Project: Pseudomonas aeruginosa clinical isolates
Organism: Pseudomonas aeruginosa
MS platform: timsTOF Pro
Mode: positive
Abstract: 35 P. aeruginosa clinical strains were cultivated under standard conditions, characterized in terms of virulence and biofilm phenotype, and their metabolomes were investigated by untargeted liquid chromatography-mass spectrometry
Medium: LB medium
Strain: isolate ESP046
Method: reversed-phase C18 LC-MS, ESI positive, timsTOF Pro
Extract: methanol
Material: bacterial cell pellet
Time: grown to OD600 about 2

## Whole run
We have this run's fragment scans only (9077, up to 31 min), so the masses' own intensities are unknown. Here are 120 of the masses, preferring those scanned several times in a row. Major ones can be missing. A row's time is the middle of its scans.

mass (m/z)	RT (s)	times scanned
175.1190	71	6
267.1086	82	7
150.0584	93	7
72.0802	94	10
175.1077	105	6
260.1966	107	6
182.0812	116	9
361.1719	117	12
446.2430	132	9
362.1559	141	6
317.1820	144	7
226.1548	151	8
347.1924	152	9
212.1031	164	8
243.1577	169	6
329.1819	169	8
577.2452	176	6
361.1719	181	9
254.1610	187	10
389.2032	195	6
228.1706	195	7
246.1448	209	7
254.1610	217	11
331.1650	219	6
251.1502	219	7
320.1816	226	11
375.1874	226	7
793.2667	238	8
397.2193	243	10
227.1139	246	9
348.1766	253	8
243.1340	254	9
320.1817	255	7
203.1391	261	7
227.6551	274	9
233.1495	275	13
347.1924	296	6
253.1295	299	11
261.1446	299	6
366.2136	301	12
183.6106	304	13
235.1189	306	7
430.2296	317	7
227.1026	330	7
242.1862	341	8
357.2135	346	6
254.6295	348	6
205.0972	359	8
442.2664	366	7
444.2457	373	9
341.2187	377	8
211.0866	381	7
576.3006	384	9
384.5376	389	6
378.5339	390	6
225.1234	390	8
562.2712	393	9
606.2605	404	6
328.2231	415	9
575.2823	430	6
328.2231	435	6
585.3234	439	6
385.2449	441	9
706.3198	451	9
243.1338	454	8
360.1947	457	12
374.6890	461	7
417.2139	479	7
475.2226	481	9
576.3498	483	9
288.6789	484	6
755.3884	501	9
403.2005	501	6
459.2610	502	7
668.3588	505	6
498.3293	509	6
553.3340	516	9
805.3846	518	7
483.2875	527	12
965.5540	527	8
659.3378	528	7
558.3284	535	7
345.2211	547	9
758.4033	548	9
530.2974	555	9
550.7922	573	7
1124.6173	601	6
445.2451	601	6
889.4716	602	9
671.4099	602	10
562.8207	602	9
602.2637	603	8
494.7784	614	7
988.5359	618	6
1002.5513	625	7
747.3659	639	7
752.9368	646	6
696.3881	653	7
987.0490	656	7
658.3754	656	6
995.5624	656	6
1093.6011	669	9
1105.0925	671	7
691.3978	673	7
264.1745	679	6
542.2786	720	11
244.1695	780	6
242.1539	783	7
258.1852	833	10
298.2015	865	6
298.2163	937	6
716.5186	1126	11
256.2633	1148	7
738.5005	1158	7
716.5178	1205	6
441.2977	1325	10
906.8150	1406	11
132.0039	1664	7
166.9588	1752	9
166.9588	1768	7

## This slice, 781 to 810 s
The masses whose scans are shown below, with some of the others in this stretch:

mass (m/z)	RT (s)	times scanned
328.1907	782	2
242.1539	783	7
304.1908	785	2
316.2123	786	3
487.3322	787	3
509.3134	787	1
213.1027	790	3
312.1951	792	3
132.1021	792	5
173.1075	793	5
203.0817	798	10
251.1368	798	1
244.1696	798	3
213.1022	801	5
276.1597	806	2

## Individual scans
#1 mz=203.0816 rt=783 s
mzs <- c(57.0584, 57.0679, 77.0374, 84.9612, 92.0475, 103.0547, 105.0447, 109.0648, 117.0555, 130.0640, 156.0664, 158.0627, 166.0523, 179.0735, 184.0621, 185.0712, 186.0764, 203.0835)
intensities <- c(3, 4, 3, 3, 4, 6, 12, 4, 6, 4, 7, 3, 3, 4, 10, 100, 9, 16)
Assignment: [M+H]+ of C11H10N2O2, probably Vasicinone, O=c1c2ccccc2nc2n1CCC2O. A better scan would help confirm this. Confidence 0.83.
Fragment ions:
- 103.0547 = C8H7+
- 105.0447 = C6H5N2+ (loss of C5H6O2)
- 185.0712 = C11H9N2O+ (loss of H2O)
- 203.0835 = C11H11N2O2+ precursor
Ranked candidates for C11H10N2O2 [M+H]+:
- Vasicinone, O=c1c2ccccc2nc2n1CCC2O 0.83
- something else 0.17

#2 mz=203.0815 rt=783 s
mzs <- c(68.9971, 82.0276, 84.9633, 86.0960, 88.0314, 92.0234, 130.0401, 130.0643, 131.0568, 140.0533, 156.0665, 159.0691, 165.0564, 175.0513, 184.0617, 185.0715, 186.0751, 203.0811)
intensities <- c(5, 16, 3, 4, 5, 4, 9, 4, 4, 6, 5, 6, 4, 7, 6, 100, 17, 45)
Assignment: [M+H]+ of C11H10N2O2; best candidate, uncertain: Vasicinone, O=c1c2ccccc2nc2n1CCC2O. A better scan would help confirm this. Confidence 0.52.
Fragment ions:
- 68.9971 = C3HO2+
- 175.0513 = C9H7N2O2+ (loss of C2H4)
- 185.0715 = C11H9N2O+ (loss of H2O)
- 203.0811 = C11H11N2O2+ precursor
Ranked candidates for C11H10N2O2 [M+H]+:
- Vasicinone, O=c1c2ccccc2nc2n1CCC2O 0.52
- something else 0.48

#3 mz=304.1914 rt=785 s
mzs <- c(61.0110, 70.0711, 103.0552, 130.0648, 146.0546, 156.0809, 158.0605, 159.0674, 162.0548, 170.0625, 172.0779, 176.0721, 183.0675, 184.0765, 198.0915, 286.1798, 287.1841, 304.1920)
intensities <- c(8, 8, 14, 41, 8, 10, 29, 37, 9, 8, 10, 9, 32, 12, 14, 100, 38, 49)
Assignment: The ion is C18H26NO3+. Confidence 1.00.
Fragment ions:
- 103.0552 = C8H7+
- 130.0648 = C9H8N+
- 156.0809 = C11H10N+
- 158.0605 = C10H8NO+
- 159.0674 = C10H9NO+•
- 162.0548 = C9H8NO2+
- 286.1798 = C18H24NO2+ (loss of H2O)
- 304.1920 = C18H26NO3+ precursor

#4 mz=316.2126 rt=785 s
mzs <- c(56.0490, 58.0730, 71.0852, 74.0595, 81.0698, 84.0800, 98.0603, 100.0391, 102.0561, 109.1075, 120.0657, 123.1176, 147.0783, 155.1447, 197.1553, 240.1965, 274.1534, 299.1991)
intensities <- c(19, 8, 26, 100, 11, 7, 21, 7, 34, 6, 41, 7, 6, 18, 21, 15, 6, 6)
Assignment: [M+H]+ of C16H29NO5; probably 4-hydroxy-2-(3-oxododecanoylamino)butanoic acid, CCCCCCCCCC(=O)CC(=O)NC(CCO)C(=O)O or a near isomer. Confidence 0.80.
Fragment ions:
- 56.0490 = C3H6N+
- 71.0852 = C5H11+
- 74.0595 = C3H8NO+
- 81.0698 = C6H9+
- 84.0800 = C5H10N+
- 98.0603 = C5H8NO+
- 100.0391 = C4H6NO2+
- 120.0657 = C4H10NO3+
- 123.1176 = C9H15+
- 240.1965 = C14H26NO2+ (loss of C2H4O3)
Ranked candidates for C16H29NO5 [M+H]+:
- 4-hydroxy-2-(3-oxododecanoylamino)butanoic acid, CCCCCCCCCC(=O)CC(=O)NC(CCO)C(=O)O 0.43
- something else 0.57

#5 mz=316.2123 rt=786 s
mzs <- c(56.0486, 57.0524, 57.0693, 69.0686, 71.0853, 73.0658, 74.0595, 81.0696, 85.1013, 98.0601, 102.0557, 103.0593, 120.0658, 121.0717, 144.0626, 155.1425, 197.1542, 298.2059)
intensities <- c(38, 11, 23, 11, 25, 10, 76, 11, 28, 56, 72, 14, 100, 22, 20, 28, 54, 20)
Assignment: [M+H]+ of C16H29NO5; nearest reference CCCCCCCCCC(=O)CC(=O)NC(CCO)C(=O)O, or a close isomer.
Fragment ions:
- 56.0486 = C3H6N+
- 57.0693 = C4H9+
- 71.0853 = C5H11+
- 74.0595 = C3H8NO+
- 81.0696 = C6H9+
- 85.1013 = C6H13+
- 98.0601 = C5H8NO+
- 102.0557 = C4H8NO2+
- 120.0658 = C4H10NO3+
- 155.1425 = C10H19O+
- 197.1542 = C12H21O2+

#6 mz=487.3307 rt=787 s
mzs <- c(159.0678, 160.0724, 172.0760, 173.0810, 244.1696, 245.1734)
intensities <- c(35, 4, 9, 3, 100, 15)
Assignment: The ion is C32H43N2O2+. Confidence 0.99. Likely class: Quinolines and derivatives.
Fragment ions:
- 159.0678 = C10H9NO+•
- 172.0760 = C11H10NO+
- 244.1696 = C16H22NO+

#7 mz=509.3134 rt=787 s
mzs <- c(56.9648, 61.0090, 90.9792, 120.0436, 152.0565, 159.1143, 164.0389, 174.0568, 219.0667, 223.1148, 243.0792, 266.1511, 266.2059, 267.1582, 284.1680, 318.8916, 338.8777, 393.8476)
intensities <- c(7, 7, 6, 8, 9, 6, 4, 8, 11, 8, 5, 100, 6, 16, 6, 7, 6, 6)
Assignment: Best ion formula, uncertain: C32H42N2NaO2+. A better scan would help confirm this. Confidence 0.90.
Fragment ions:
- 90.9792 = C3NaO2+
- 120.0436 = C7H6NO+
- 243.0792 = C16H12NaO+
- 266.1511 = C16H21NNaO+

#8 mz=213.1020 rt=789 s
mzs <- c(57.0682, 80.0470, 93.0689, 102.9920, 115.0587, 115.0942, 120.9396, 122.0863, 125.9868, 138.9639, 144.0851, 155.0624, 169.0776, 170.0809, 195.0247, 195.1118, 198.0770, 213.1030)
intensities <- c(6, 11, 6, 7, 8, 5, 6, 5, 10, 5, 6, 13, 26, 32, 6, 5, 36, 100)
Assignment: Likely formula C13H12N2O ([M+H]+, ion C13H13N2O+).

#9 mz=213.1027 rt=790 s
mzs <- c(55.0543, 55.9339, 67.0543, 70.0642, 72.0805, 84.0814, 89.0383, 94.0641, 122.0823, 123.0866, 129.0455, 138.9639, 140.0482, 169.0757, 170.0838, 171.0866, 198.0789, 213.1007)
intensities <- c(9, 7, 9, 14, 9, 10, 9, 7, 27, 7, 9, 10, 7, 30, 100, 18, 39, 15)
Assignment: Likely formula C13H12N2O ([M+H]+, ion C13H13N2O+). Confidence 0.90.
Fragment ions:
- 55.0543 = C4H7+
- 67.0543 = C5H7+
- 70.0642 = C4H8N+
- 89.0383 = C7H5+
- 129.0455 = C8H5N2+ (loss of C5H8O)
- 169.0757 = C11H9N2+ (loss of C2H4O)
- 170.0838 = C11H10N2+•
- 198.0789 = C12H10N2O+•
Ranked candidates for C13H12N2O [M+H]+:
- Harmine, COc1ccc2c(c1)[nH]c1c(C)nccc12 0.26
- 6-Methoxyharman, COc1ccc2[nH]c3c(C)nccc3c2c1 0.07
- something else 0.67

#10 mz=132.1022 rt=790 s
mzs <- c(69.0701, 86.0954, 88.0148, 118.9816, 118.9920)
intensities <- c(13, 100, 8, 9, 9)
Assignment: The ion is C6H14NO2+.

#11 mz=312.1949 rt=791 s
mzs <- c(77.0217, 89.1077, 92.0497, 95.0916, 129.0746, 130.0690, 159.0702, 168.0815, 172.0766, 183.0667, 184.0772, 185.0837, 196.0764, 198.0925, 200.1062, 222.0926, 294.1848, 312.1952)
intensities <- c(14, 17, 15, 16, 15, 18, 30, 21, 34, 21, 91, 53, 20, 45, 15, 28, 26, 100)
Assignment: Losses from the precursor: H2O to 294.1848. Fragments with one fitting formula: 168.0815 C12H10N+, 92.0497 C6H6N+, 89.1077 C4H13N2+.

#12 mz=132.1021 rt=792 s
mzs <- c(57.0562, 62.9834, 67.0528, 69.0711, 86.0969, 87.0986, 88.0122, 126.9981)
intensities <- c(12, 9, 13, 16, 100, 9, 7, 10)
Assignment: Likely formula C6H13NO2 ([M+H]+, ion C6H14NO2+). A better scan would help confirm this. Confidence 0.92.
Fragment ions:
- 86.0969 = C5H12N+ (loss of CH2O2)
Ranked candidates for C6H13NO2 [M+H]+:
- Isoleucine, CCC(C)C(N)C(=O)O 0.26
- Leucine, CC(C)CC(N)C(=O)O 0.07
- Norleucine, CCCCC(N)C(=O)O 0.06
- something else 0.61

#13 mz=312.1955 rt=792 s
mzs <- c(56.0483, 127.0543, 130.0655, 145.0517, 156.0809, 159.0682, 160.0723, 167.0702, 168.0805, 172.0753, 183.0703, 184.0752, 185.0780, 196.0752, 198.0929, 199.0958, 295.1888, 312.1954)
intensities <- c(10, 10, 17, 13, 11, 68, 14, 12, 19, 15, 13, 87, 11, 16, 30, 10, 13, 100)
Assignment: Fragments with one fitting formula: 156.0809 C11H10N+, 130.0655 C9H8N+, 127.0543 C10H7+.

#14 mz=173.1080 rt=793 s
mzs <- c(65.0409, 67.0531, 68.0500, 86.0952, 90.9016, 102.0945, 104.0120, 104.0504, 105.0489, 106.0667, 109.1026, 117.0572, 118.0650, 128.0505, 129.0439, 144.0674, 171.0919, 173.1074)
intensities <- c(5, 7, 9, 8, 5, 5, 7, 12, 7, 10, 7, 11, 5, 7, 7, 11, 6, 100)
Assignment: The ion is C11H13N2+. A better scan would help confirm this.

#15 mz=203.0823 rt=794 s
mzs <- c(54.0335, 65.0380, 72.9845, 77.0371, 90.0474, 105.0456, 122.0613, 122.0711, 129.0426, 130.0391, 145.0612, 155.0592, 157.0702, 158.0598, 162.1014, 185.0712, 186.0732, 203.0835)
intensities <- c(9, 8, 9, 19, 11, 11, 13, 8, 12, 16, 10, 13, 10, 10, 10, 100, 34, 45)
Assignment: [M+H]+ of C11H10N2O2; best candidate, uncertain: Vasicinone, O=c1c2ccccc2nc2n1CCC2O. Confidence 0.58.
Fragment ions:
- 54.0335 = C3H4N+
- 65.0380 = C5H5+
- 90.0474 = C7H6+•
- 105.0456 = C6H5N2+ (loss of C5H6O2)
- 158.0598 = C10H8NO+ (loss of CH3NO)
- 185.0712 = C11H9N2O+ (loss of H2O)
- 203.0835 = C11H11N2O2+ precursor
Ranked candidates for C11H10N2O2 [M+H]+:
- Vasicinone, O=c1c2ccccc2nc2n1CCC2O 0.58
- something else 0.42

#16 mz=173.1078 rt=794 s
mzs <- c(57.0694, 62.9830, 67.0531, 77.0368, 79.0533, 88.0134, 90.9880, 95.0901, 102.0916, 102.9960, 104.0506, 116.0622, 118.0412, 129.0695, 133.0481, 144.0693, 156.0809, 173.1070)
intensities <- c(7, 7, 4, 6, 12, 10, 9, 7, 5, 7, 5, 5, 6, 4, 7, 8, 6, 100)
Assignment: The ion is C11H13N2+. A better scan would help confirm this.

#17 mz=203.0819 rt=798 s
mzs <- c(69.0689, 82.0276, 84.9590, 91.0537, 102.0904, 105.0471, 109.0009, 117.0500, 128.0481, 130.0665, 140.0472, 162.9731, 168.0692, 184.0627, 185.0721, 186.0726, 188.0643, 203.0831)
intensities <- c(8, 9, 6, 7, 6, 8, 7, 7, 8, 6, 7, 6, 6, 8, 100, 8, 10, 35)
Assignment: [M+H]+ of C11H10N2O2, probably Vasicinone, O=c1c2ccccc2nc2n1CCC2O.

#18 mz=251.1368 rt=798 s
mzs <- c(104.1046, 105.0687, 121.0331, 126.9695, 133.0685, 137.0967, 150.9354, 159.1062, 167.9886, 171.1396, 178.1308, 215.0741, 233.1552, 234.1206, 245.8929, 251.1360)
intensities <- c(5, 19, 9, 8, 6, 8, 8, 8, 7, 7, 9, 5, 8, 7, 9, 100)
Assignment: The ion is C11H20N2NaO3+. Another ion of the same compound would help confirm this.

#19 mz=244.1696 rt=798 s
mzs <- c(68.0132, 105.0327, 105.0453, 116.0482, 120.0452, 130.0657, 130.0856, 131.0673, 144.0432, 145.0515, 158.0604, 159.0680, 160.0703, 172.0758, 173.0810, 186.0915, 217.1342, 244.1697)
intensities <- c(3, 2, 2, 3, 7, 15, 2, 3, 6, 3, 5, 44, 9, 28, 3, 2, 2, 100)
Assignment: [M+H]+ of C16H21NO, probably HHQ, CCCCCCCc1cc(=O)c2ccccc2[nH]1. Confidence 0.85.
Fragment ions:
- 68.0132 = C3H2NO+
- 105.0327 = C7H5O+
- 120.0452 = C7H6NO+
- 130.0657 = C9H8N+
- 158.0604 = C10H8NO+ from *Cc1cc(=O)c2ccccc2[nH]1
- 159.0680 = C10H9NO+•
- 172.0758 = C11H10NO+ from *CCc1cc(=O)c2ccccc2[nH]1
- 186.0915 = C12H12NO+ from *CCCc1cc(=O)c2ccccc2[nH]1
- 244.1697 = C16H22NO+ precursor
Ranked candidates for C16H21NO [M+H]+:
- HHQ, CCCCCCCc1cc(=O)c2ccccc2[nH]1 0.85
- something else 0.15

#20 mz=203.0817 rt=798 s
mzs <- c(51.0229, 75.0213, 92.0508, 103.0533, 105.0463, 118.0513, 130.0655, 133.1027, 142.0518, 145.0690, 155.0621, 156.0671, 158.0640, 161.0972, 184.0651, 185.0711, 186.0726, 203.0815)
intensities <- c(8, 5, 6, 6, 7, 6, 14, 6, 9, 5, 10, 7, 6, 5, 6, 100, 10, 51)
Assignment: [M+H]+ of C11H10N2O2; best candidate, uncertain: Vasicinone, O=c1c2ccccc2nc2n1CCC2O. A better scan would help confirm this. Confidence 0.54.
Fragment ions:
- 51.0229 = C4H3+
- 103.0533 = C8H7+
- 130.0655 = C9H8N+ (loss of C2H3NO2)
- 185.0711 = C11H9N2O+ (loss of H2O)
- 203.0815 = C11H11N2O2+ precursor
Ranked candidates for C11H10N2O2 [M+H]+:
- Vasicinone, O=c1c2ccccc2nc2n1CCC2O 0.54
- something else 0.46

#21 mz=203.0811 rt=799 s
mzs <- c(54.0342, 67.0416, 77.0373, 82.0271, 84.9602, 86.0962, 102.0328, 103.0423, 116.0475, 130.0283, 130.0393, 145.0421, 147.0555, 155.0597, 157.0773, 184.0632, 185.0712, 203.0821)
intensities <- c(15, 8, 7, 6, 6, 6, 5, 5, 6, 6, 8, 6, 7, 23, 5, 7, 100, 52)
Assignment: [M+H]+ of C11H10N2O2, probably Vasicinone, O=c1c2ccccc2nc2n1CCC2O. A better scan would help confirm this. Confidence 0.83.
Fragment ions:
- 54.0342 = C3H4N+
- 147.0555 = C8H7N2O+ (loss of C3H4O)
- 155.0597 = C10H7N2+ (loss of CH4O2)
- 185.0712 = C11H9N2O+ (loss of H2O)
- 203.0821 = C11H11N2O2+ precursor
Ranked candidates for C11H10N2O2 [M+H]+:
- Vasicinone, O=c1c2ccccc2nc2n1CCC2O 0.83
- something else 0.17

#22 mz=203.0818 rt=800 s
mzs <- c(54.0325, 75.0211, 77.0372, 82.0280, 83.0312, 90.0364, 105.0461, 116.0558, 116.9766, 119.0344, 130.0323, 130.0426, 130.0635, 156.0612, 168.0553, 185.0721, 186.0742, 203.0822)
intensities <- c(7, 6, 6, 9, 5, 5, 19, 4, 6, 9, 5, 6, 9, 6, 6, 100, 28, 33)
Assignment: [M+H]+ of C11H10N2O2; best candidate, uncertain: Vasicinone, O=c1c2ccccc2nc2n1CCC2O. Confidence 0.66. Likely class: Diazanaphthalenes. A better scan would help confirm this.
Fragment ions:
- 82.0280 = C4H4NO+
- 185.0721 = C11H9N2O+ (loss of H2O)
- 203.0822 = C11H11N2O2+ precursor
Ranked candidates for C11H10N2O2 [M+H]+:
- Vasicinone, O=c1c2ccccc2nc2n1CCC2O 0.66
- something else 0.34

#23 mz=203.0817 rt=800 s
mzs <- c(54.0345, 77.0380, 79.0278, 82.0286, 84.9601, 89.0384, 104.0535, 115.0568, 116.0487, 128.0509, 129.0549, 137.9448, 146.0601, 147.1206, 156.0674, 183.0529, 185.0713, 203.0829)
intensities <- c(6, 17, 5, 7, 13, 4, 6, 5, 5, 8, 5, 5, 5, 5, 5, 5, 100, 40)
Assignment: [M+H]+ of C11H10N2O2; best candidate, uncertain: Vasicinone, O=c1c2ccccc2nc2n1CCC2O. Confidence 0.58.
Fragment ions:
- 54.0345 = C3H4N+
- 77.0380 = C6H5+
- 82.0286 = C4H4NO+
- 89.0384 = C7H5+
- 116.0487 = C8H6N+ (loss of C3H5NO2)
- 146.0601 = C9H8NO+ (loss of C2H3NO)
- 185.0713 = C11H9N2O+ (loss of H2O)
- 203.0829 = C11H11N2O2+ precursor
Ranked candidates for C11H10N2O2 [M+H]+:
- Vasicinone, O=c1c2ccccc2nc2n1CCC2O 0.58
- something else 0.42

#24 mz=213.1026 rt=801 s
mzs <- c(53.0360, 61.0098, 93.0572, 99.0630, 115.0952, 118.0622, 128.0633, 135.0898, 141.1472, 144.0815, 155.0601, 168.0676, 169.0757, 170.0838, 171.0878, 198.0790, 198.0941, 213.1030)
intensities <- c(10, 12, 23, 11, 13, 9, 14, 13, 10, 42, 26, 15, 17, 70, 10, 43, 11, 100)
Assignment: Likely formula C13H12N2O ([M+H]+, ion C13H13N2O+). Confidence 0.90.
Fragment ions:
- 93.0572 = C6H7N+•
- 144.0815 = C10H10N+ (loss of C3H3NO)
- 155.0601 = C10H7N2+ (loss of C3H6O)
- 168.0676 = C11H8N2+•
- 169.0757 = C11H9N2+ (loss of C2H4O)
- 170.0838 = C11H10N2+•
- 198.0790 = C12H10N2O+•
- 213.1030 = C13H13N2O+ precursor
Ranked candidates for C13H12N2O [M+H]+:
- Harmine, COc1ccc2c(c1)[nH]c1c(C)nccc12 0.29
- 6-Methoxyharman, COc1ccc2[nH]c3c(C)nccc3c2c1 0.11
- 7-methoxy-1-methyl-2H-pyrido[3,4-b]indole, COc1ccc2c3cc[nH]c(C)c-3nc2c1 0.05
- something else 0.55

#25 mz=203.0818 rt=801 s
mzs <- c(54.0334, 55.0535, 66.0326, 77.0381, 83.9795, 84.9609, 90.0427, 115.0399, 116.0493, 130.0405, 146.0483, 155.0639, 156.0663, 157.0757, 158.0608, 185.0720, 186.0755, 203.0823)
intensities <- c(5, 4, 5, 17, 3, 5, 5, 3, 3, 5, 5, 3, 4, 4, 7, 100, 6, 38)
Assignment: [M+H]+ of C11H10N2O2; best candidate, uncertain: Vasicinone, O=c1c2ccccc2nc2n1CCC2O. Confidence 0.62.
Fragment ions:
- 54.0334 = C3H4N+
- 77.0381 = C6H5+
- 157.0757 = C10H9N2+ (loss of CH2O2)
- 158.0608 = C10H8NO+ (loss of CH3NO)
- 185.0720 = C11H9N2O+ (loss of H2O)
- 203.0823 = C11H11N2O2+ precursor
Ranked candidates for C11H10N2O2 [M+H]+:
- Vasicinone, O=c1c2ccccc2nc2n1CCC2O 0.62
- something else 0.38

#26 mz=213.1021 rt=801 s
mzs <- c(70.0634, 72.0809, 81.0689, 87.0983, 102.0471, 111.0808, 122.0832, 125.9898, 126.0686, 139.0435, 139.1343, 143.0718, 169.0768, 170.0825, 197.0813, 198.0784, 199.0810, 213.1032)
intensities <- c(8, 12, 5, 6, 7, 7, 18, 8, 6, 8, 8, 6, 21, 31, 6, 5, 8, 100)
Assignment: Likely formula C13H12N2O ([M+H]+, ion C13H13N2O+).

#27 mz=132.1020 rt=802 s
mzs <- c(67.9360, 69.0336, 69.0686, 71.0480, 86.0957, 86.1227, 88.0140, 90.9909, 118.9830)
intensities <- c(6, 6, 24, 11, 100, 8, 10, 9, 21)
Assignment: [M+H]+ of C6H13NO2; a weak lead is Leucine, CC(C)CC(N)C(=O)O or something close to it. A better scan would help confirm this. Confidence 0.58.
Fragment ions:
- 69.0336 = C4H5O+
- 86.0957 = C5H12N+ (loss of CH2O2)

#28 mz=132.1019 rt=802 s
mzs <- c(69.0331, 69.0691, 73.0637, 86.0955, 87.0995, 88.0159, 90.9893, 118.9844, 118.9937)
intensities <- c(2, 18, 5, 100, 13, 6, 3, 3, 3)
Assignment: [M+H]+ of C6H13NO2; a weak lead is Leucine, CC(C)CC(N)C(=O)O or something close to it. A better scan would help confirm this. Confidence 0.58.
Fragment ions:
- 69.0691 = C5H9+ (loss of CH5NO2)
- 86.0955 = C5H12N+ (loss of CH2O2)

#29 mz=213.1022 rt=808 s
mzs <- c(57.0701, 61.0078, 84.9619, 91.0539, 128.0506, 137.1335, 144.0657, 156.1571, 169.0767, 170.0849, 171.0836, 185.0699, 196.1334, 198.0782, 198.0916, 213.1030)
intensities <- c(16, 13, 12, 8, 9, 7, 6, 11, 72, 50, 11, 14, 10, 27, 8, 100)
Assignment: [M+H]+ of C13H12N2O; a weak lead is Harmine, COc1ccc2c(c1)[nH]c1c(C)nccc12 or something close to it. A better scan would help confirm this. Confidence 0.55.
Fragment ions:
- 91.0539 = C7H7+
- 169.0767 = C11H9N2+ (loss of C2H4O)
- 170.0849 = C11H10N2+•
- 198.0782 = C12H10N2O+•
- 213.1030 = C13H13N2O+ precursor
Ranked candidates for C13H12N2O [M+H]+:
- Harmine, COc1ccc2c(c1)[nH]c1c(C)nccc12 0.28
- 6-Methoxyharman, COc1ccc2[nH]c3c(C)nccc3c2c1 0.12
- 1-ethyl-9H-pyrido[3,4-b]indol-8-ol, CCc1nccc2c1[nH]c1c(O)cccc12 0.04
- something else 0.56

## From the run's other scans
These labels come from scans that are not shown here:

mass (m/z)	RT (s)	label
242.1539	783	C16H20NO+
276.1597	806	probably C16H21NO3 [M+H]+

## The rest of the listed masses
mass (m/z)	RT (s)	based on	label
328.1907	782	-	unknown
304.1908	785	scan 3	C18H26NO3+
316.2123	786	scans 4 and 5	likely 4-hydroxy-2-(3-oxododecanoylamino)butanoic acid or an isomer, C16H29NO5 [M+H]+
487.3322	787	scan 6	C32H43N2O2+
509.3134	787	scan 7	tentatively C32H42N2NaO2+
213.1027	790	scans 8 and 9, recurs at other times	probably C13H12N2O [M+H]+ (perhaps background, or a peak's tail)
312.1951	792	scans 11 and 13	unknown
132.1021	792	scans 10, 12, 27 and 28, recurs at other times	tentatively Leucine or an isomer, C6H13NO2 [M+H]+ (perhaps background, or a peak's tail)
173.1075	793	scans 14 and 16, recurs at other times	probably C11H13N2+ (perhaps background, or a peak's tail)
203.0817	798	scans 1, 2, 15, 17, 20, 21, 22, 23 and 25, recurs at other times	likely Vasicinone, C11H10N2O2 [M+H]+ (perhaps background, or a peak's tail)
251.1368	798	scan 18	probably C11H20N2NaO3+
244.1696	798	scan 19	likely HHQ, C16H21NO [M+H]+
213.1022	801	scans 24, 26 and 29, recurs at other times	tentatively Harmine or an isomer, C13H12N2O [M+H]+ (perhaps background, or a peak's tail)